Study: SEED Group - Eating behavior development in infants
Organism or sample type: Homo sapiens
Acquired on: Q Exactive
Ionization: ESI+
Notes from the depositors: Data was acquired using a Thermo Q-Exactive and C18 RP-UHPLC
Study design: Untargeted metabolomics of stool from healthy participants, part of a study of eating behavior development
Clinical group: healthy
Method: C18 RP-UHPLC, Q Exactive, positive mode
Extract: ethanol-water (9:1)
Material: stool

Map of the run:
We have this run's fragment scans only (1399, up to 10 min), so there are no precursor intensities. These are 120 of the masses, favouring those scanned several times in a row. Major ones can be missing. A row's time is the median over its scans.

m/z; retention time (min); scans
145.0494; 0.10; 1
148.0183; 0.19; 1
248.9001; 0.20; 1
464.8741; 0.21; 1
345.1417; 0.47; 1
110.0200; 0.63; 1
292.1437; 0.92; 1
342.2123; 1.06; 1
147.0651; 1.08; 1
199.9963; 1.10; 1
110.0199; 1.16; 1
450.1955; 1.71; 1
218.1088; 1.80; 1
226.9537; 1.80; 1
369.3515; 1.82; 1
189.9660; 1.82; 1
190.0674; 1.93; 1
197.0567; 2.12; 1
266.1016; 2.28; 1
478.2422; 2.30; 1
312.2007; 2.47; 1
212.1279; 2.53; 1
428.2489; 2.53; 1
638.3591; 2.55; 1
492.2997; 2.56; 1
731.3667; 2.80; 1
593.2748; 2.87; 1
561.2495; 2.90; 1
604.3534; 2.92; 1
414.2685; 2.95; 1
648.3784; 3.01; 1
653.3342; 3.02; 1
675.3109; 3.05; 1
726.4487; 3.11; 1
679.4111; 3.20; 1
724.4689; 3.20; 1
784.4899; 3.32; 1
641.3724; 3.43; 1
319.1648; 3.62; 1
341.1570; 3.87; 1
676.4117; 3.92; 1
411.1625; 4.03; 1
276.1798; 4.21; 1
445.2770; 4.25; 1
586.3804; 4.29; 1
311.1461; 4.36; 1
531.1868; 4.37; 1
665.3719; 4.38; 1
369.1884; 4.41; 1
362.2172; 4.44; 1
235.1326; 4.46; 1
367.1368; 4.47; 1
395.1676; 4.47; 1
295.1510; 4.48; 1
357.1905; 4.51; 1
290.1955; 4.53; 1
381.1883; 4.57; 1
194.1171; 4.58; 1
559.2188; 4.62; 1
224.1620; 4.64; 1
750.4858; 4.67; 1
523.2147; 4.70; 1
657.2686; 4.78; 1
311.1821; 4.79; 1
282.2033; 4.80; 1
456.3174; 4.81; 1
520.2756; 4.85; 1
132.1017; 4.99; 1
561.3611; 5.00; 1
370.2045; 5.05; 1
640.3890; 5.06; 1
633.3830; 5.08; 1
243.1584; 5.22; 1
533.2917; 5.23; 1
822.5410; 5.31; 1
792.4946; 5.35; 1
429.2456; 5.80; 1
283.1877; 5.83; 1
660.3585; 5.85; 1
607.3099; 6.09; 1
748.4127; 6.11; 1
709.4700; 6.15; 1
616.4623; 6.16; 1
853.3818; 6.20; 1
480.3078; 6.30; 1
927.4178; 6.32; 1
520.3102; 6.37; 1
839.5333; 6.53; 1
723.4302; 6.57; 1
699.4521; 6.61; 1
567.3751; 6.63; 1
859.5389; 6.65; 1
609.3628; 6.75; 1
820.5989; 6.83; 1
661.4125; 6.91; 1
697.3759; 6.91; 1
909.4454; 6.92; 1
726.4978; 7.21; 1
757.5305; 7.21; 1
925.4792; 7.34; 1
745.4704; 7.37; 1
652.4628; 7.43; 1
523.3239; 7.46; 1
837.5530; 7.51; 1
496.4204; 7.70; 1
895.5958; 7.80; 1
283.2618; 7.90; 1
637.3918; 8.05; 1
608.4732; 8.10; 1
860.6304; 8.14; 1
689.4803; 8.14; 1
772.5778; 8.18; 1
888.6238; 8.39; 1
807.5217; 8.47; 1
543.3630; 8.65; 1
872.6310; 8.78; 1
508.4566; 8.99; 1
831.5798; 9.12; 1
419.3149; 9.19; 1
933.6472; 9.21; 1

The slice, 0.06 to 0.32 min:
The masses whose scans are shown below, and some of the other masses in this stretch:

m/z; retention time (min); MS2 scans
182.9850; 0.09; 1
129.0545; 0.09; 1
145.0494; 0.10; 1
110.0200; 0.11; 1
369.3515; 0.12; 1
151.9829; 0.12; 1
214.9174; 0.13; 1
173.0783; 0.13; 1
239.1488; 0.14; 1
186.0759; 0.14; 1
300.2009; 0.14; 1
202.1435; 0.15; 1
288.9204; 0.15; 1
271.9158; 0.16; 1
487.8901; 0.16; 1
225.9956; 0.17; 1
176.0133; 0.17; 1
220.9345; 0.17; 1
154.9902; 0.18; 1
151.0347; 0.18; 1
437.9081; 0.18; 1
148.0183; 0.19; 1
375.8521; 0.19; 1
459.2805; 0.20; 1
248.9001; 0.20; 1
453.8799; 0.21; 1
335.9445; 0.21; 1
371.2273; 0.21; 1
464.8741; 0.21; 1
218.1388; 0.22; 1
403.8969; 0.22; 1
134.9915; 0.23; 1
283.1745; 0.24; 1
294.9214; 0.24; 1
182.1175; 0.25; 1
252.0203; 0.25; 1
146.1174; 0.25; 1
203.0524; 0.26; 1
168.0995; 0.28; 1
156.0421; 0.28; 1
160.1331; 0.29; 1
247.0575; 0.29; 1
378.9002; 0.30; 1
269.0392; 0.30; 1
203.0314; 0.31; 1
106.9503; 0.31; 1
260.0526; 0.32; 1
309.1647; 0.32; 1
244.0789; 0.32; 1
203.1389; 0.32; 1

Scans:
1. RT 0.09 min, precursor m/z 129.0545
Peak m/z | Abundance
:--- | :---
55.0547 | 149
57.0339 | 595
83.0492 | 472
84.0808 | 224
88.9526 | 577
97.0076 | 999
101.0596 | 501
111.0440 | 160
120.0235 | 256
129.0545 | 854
Precursor loses H2O to 111.0440, CO to 101.0596, CH2O2 to 83.0492, C2H2O3 to 55.0547. Small ions: 111.0440 C6H7O2+, 101.0596 C5H9O2+, 83.0492 C5H7O+, 57.0339 C3H5O+, 55.0547 C4H7+.

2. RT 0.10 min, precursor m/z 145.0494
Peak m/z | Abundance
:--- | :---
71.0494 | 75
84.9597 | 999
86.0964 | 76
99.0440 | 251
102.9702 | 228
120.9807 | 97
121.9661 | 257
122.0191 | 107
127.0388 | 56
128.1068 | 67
Ion formula probably C6H9O4+. Some main peaks are unassigned, so the spectrum may be mixed.

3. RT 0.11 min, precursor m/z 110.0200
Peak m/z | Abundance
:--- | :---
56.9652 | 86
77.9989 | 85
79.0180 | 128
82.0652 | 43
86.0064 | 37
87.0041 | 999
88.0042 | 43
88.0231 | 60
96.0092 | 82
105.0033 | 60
Likely inorganic or metal-containing ion. This scan alone may not settle the call. Estimated probability 0.89.

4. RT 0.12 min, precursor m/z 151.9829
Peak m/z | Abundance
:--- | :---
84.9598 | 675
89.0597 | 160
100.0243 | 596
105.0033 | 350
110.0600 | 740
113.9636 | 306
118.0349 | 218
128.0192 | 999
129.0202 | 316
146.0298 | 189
No annotation.

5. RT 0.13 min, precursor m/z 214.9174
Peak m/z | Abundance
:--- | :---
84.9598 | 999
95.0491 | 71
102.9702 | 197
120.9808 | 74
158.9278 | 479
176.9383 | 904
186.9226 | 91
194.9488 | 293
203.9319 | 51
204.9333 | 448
Likely inorganic or metal-containing ion. Estimated probability 0.80.

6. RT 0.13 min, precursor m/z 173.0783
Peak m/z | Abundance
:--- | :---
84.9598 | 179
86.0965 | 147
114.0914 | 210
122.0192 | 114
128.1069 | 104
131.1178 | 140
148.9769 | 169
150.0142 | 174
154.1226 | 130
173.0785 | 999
No confident match or formula.

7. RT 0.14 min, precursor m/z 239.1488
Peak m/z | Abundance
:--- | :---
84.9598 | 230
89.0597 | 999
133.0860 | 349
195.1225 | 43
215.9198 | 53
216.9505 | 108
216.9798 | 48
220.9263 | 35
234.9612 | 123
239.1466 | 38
[M+H]+ of C10H22O6, probably pentaethylene glycol, OCCOCCOCCOCCOCCO. Estimated probability 0.86. Likely class: Organooxygen compounds.
Ranked candidates for C10H22O6 [M+H]+: pentaethylene glycol, OCCOCCOCCOCCOCCO, p=0.86 | other, p=0.14
Assigned peaks: 89.0597: C4H9O2+ | 195.1225: C8H19O5+ (loss of C2H4O) | 239.1466: precursor

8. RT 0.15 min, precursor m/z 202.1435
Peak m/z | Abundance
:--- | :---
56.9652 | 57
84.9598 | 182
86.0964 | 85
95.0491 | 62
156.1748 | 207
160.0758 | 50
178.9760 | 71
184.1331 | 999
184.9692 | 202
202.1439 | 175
Ion formula probably C10H20NO3+. Estimated probability 0.88.
Assigned peaks: 86.0964: C5H12N+ | 95.0491: C6H7O+ | 184.1331: C10H18NO2+ (loss of H2O) | 202.1439: precursor

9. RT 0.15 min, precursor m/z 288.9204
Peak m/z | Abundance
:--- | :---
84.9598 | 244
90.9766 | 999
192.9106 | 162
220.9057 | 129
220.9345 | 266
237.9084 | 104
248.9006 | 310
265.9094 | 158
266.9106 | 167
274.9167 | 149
Likely inorganic or metal-containing ion. Estimated probability 0.80.

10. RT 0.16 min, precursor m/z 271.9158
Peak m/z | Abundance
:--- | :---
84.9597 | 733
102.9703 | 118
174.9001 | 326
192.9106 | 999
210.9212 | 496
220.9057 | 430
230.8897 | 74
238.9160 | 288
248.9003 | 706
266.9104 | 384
Likely inorganic or metal-containing ion. Estimated probability 0.80.

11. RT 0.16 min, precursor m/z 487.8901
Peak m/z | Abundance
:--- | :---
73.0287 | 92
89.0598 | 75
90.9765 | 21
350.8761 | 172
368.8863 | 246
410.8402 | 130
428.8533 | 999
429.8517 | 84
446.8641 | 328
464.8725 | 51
Likely inorganic or metal-containing ion. Estimated probability 0.80.

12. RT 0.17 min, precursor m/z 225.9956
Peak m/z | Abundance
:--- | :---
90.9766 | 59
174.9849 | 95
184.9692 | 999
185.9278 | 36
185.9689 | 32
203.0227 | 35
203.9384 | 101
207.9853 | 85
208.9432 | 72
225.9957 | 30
Likely inorganic or metal-containing ion. Estimated probability 0.80.

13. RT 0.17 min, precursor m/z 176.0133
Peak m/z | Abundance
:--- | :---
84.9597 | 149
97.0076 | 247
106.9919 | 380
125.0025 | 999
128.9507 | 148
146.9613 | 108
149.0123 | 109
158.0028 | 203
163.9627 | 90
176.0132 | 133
Likely calcium adduct ion: CaC6H6N3O+. Estimated probability 0.83.

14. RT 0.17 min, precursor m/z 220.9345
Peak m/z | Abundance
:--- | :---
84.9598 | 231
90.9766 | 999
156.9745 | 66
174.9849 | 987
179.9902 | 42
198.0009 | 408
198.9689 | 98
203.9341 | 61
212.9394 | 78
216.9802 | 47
Likely inorganic or metal-containing ion. Estimated probability 0.80.

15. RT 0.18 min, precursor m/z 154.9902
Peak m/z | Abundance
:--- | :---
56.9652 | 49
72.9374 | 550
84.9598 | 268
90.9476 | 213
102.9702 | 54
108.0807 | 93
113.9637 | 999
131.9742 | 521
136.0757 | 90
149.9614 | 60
Likely inorganic or metal-containing ion. Estimated probability 0.80.

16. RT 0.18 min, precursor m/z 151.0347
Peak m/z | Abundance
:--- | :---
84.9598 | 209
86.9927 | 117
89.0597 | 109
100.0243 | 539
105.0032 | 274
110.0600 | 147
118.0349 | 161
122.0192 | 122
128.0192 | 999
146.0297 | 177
Likely magnesium adduct ion: MgC5H7N2O2+. This scan alone may not settle the call. Estimated probability 0.75.

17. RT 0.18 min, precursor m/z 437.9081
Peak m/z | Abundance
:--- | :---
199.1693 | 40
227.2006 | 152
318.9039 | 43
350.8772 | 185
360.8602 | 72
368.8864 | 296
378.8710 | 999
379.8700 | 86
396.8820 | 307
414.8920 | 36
Likely inorganic or metal-containing ion. Estimated probability 0.80.

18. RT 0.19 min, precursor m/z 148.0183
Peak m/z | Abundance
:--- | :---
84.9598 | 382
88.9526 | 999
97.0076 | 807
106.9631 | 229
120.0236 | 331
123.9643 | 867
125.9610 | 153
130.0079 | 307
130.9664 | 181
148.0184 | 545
Precursor loses H2O to 130.0079, CO to 120.0236.

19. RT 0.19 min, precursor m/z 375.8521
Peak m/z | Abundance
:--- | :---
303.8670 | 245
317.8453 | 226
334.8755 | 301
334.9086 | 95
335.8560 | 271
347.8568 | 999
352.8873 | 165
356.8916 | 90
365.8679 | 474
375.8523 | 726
Likely inorganic or metal-containing ion. Estimated probability 0.80.

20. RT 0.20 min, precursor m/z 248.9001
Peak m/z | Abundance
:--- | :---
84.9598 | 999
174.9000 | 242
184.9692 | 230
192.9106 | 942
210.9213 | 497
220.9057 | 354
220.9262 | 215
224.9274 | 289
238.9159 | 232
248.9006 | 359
Likely inorganic or metal-containing ion. Estimated probability 0.80.

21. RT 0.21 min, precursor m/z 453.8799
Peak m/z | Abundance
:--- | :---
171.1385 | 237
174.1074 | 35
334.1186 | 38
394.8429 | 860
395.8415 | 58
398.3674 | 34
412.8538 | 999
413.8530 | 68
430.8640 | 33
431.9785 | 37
Likely inorganic or metal-containing ion. Estimated probability 0.80.

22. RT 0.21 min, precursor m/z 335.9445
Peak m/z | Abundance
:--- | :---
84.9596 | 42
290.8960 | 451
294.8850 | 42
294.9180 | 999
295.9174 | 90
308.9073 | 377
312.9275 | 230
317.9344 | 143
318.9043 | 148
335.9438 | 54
Likely inorganic or metal-containing ion. Estimated probability 0.80.

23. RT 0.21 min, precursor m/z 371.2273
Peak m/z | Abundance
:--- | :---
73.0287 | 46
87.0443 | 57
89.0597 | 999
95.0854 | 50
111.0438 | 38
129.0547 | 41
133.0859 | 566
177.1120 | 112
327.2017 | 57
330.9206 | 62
[M+H]+ of C16H34O9, probably Octaethylene glycol, OCCOCCOCCOCCOCCOCCOCCOCCO. Estimated probability 0.89. Likely class: Organooxygen compounds.
Ranked candidates for C16H34O9 [M+H]+: Octaethylene glycol, OCCOCCOCCOCCOCCOCCOCCOCCO, p=0.89 | other, p=0.11
Assigned peaks: 73.0287: C3H5O2+ | 87.0443: C4H7O2+ | 89.0597: C4H9O2+ | 95.0854: C7H11+ | 129.0547: C6H9O3+ | 327.2017: C14H31O8+ (loss of C2H4O)

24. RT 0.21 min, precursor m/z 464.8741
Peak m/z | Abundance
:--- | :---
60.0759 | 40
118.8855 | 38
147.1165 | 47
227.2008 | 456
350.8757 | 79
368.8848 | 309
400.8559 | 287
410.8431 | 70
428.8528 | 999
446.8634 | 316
Likely inorganic or metal-containing ion. Estimated probability 0.80.

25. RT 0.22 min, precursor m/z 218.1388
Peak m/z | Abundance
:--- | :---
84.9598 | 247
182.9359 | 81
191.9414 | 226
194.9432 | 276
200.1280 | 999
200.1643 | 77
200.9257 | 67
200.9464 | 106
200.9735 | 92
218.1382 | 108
Ion formula probably C10H20NO4+. Estimated probability 0.86.
Assigned peaks: 200.1280: C10H18NO3+ (loss of H2O) | 218.1382: precursor

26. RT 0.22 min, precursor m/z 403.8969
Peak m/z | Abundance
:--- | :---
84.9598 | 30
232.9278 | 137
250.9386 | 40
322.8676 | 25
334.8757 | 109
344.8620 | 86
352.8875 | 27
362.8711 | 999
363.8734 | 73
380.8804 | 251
Likely inorganic or metal-containing ion. Estimated probability 0.80.

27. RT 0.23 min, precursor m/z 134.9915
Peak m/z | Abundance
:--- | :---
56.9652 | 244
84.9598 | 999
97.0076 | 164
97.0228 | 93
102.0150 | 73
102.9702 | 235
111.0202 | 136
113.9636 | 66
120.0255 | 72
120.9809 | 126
Likely inorganic or metal-containing ion. This scan alone may not settle the call. Estimated probability 0.78.

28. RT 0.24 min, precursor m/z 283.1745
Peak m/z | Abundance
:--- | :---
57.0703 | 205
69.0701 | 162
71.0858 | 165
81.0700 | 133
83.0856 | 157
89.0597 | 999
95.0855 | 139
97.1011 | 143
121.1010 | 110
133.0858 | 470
[M+H]+ of C12H26O7, probably Hexaethylene glycol, OCCOCCOCCOCCOCCOCCO. Estimated probability 0.79.
Ranked candidates for C12H26O7 [M+H]+: Hexaethylene glycol, OCCOCCOCCOCCOCCOCCO, p=0.79 | other, p=0.21
Assigned peaks: 57.0703: C4H9+ | 69.0701: C5H9+ | 71.0858: C5H11+ | 81.0700: C6H9+ | 83.0856: C6H11+ | 89.0597: C4H9O2+ | 95.0855: C7H11+ | 97.1011: C7H13+ | 121.1010: C9H13+

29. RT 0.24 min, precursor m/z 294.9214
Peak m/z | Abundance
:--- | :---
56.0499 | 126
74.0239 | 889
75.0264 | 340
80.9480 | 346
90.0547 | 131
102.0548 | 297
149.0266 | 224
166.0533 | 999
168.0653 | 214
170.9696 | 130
Likely inorganic or metal-containing ion. This scan alone may not settle the call. Estimated probability 0.78.

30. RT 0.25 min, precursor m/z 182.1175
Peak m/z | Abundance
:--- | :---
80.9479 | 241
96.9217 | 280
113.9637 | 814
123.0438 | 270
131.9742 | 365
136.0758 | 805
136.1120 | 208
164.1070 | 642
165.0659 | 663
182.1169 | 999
Ion formula C10H16NO2+; adduct and structure open. Estimated probability 1.00.
Assigned peaks: 123.0438: C7H7O2+ (loss of C3H9N) | 136.0758: C8H10NO+ (loss of C2H6O) | 136.1120: C9H14N+ (loss of CH2O2) | 164.1070: C10H14NO+ (loss of H2O) | 182.1169: precursor

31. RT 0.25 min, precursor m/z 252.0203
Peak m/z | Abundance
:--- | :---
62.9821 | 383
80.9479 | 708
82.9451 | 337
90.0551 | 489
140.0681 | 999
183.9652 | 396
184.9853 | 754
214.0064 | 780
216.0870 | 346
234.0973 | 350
No confident match or formula.

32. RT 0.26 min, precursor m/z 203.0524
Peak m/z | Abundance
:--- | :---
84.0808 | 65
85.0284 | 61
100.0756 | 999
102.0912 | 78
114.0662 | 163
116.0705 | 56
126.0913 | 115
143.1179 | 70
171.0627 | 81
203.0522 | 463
Ion formula probably C6H12NaO6+.

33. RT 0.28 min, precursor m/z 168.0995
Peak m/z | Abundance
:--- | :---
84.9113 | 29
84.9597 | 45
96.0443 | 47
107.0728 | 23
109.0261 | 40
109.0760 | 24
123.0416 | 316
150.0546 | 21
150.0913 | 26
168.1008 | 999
Ion formula probably C7H15NNaO2+. Estimated probability 0.55.
Ranked candidates for C7H15NO2 [M+Na]+: 5-(dimethylamino)pentanoic acid, CN(C)CCCCC(=O)O, p=0.11 | other, p=0.89
Assigned peaks: 109.0261: C4H6NaO2+ (loss of C3H9N) | 123.0416: C5H8NaO2+ (loss of C2H7N) | 168.1008: precursor

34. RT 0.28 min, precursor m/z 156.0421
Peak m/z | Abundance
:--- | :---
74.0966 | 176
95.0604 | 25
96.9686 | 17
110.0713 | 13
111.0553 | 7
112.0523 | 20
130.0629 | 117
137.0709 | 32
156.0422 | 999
Precursor loses CO2 to 112.0523.

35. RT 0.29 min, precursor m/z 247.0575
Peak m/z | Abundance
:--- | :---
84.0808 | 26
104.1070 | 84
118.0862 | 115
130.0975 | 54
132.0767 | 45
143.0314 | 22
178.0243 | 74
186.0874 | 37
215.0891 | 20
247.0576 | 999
Small ions: 130.0975 C5H12N3O+, 118.0862 C5H12NO2+, 84.0808 C5H10N+. Often a marker: 84.0808 (lysine or pipecolate immonium); isomers are possible.

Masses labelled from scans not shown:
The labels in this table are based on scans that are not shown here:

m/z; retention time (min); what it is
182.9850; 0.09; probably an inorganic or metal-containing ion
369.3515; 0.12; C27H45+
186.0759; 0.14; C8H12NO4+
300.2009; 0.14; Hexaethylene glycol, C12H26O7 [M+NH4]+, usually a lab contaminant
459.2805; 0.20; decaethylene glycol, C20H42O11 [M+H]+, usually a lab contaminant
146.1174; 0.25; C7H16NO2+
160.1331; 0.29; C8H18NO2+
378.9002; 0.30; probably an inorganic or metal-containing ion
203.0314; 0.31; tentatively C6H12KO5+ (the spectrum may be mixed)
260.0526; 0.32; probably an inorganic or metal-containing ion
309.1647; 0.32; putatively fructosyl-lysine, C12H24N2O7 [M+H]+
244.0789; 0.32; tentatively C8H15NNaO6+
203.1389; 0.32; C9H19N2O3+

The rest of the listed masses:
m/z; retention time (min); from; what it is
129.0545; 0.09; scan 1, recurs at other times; unassigned (perhaps background, or a peak's tail)
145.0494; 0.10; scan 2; tentatively C6H9O4+ (the spectrum may be mixed)
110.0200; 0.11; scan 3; probably an inorganic or metal-containing ion
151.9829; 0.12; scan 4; unassigned
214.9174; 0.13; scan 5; probably an inorganic or metal-containing ion
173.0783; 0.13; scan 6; unassigned
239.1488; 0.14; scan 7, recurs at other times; likely pentaethylene glycol, C10H22O6 [M+H]+, usually a lab contaminant (perhaps background, or a peak's tail)
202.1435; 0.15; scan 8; tentatively C10H20NO3+
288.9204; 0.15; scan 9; probably an inorganic or metal-containing ion
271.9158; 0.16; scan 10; probably an inorganic or metal-containing ion
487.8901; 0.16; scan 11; probably an inorganic or metal-containing ion
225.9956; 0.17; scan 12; probably an inorganic or metal-containing ion
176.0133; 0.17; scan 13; probably a calcium adduct ion
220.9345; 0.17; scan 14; probably an inorganic or metal-containing ion
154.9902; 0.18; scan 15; probably an inorganic or metal-containing ion
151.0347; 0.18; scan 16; probably a magnesium adduct ion
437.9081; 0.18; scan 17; probably an inorganic or metal-containing ion
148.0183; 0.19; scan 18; unassigned
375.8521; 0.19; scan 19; probably an inorganic or metal-containing ion
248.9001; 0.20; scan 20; probably an inorganic or metal-containing ion
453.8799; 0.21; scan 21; probably an inorganic or metal-containing ion
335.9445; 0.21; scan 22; probably an inorganic or metal-containing ion
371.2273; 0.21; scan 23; likely Octaethylene glycol, C16H34O9 [M+H]+, usually a lab contaminant
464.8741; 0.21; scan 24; probably an inorganic or metal-containing ion
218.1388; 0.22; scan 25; tentatively C10H20NO4+
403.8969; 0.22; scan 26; probably an inorganic or metal-containing ion
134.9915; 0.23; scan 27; probably an inorganic or metal-containing ion
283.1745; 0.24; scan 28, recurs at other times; likely Hexaethylene glycol, C12H26O7 [M+H]+, usually a lab contaminant (perhaps background, or a peak's tail)
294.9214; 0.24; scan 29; probably an inorganic or metal-containing ion
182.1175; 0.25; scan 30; C10H16NO2+
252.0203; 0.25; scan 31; unassigned
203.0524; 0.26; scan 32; tentatively C6H12NaO6+
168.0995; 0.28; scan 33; tentatively C7H15NNaO2+
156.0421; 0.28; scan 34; unassigned
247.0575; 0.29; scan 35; unassigned
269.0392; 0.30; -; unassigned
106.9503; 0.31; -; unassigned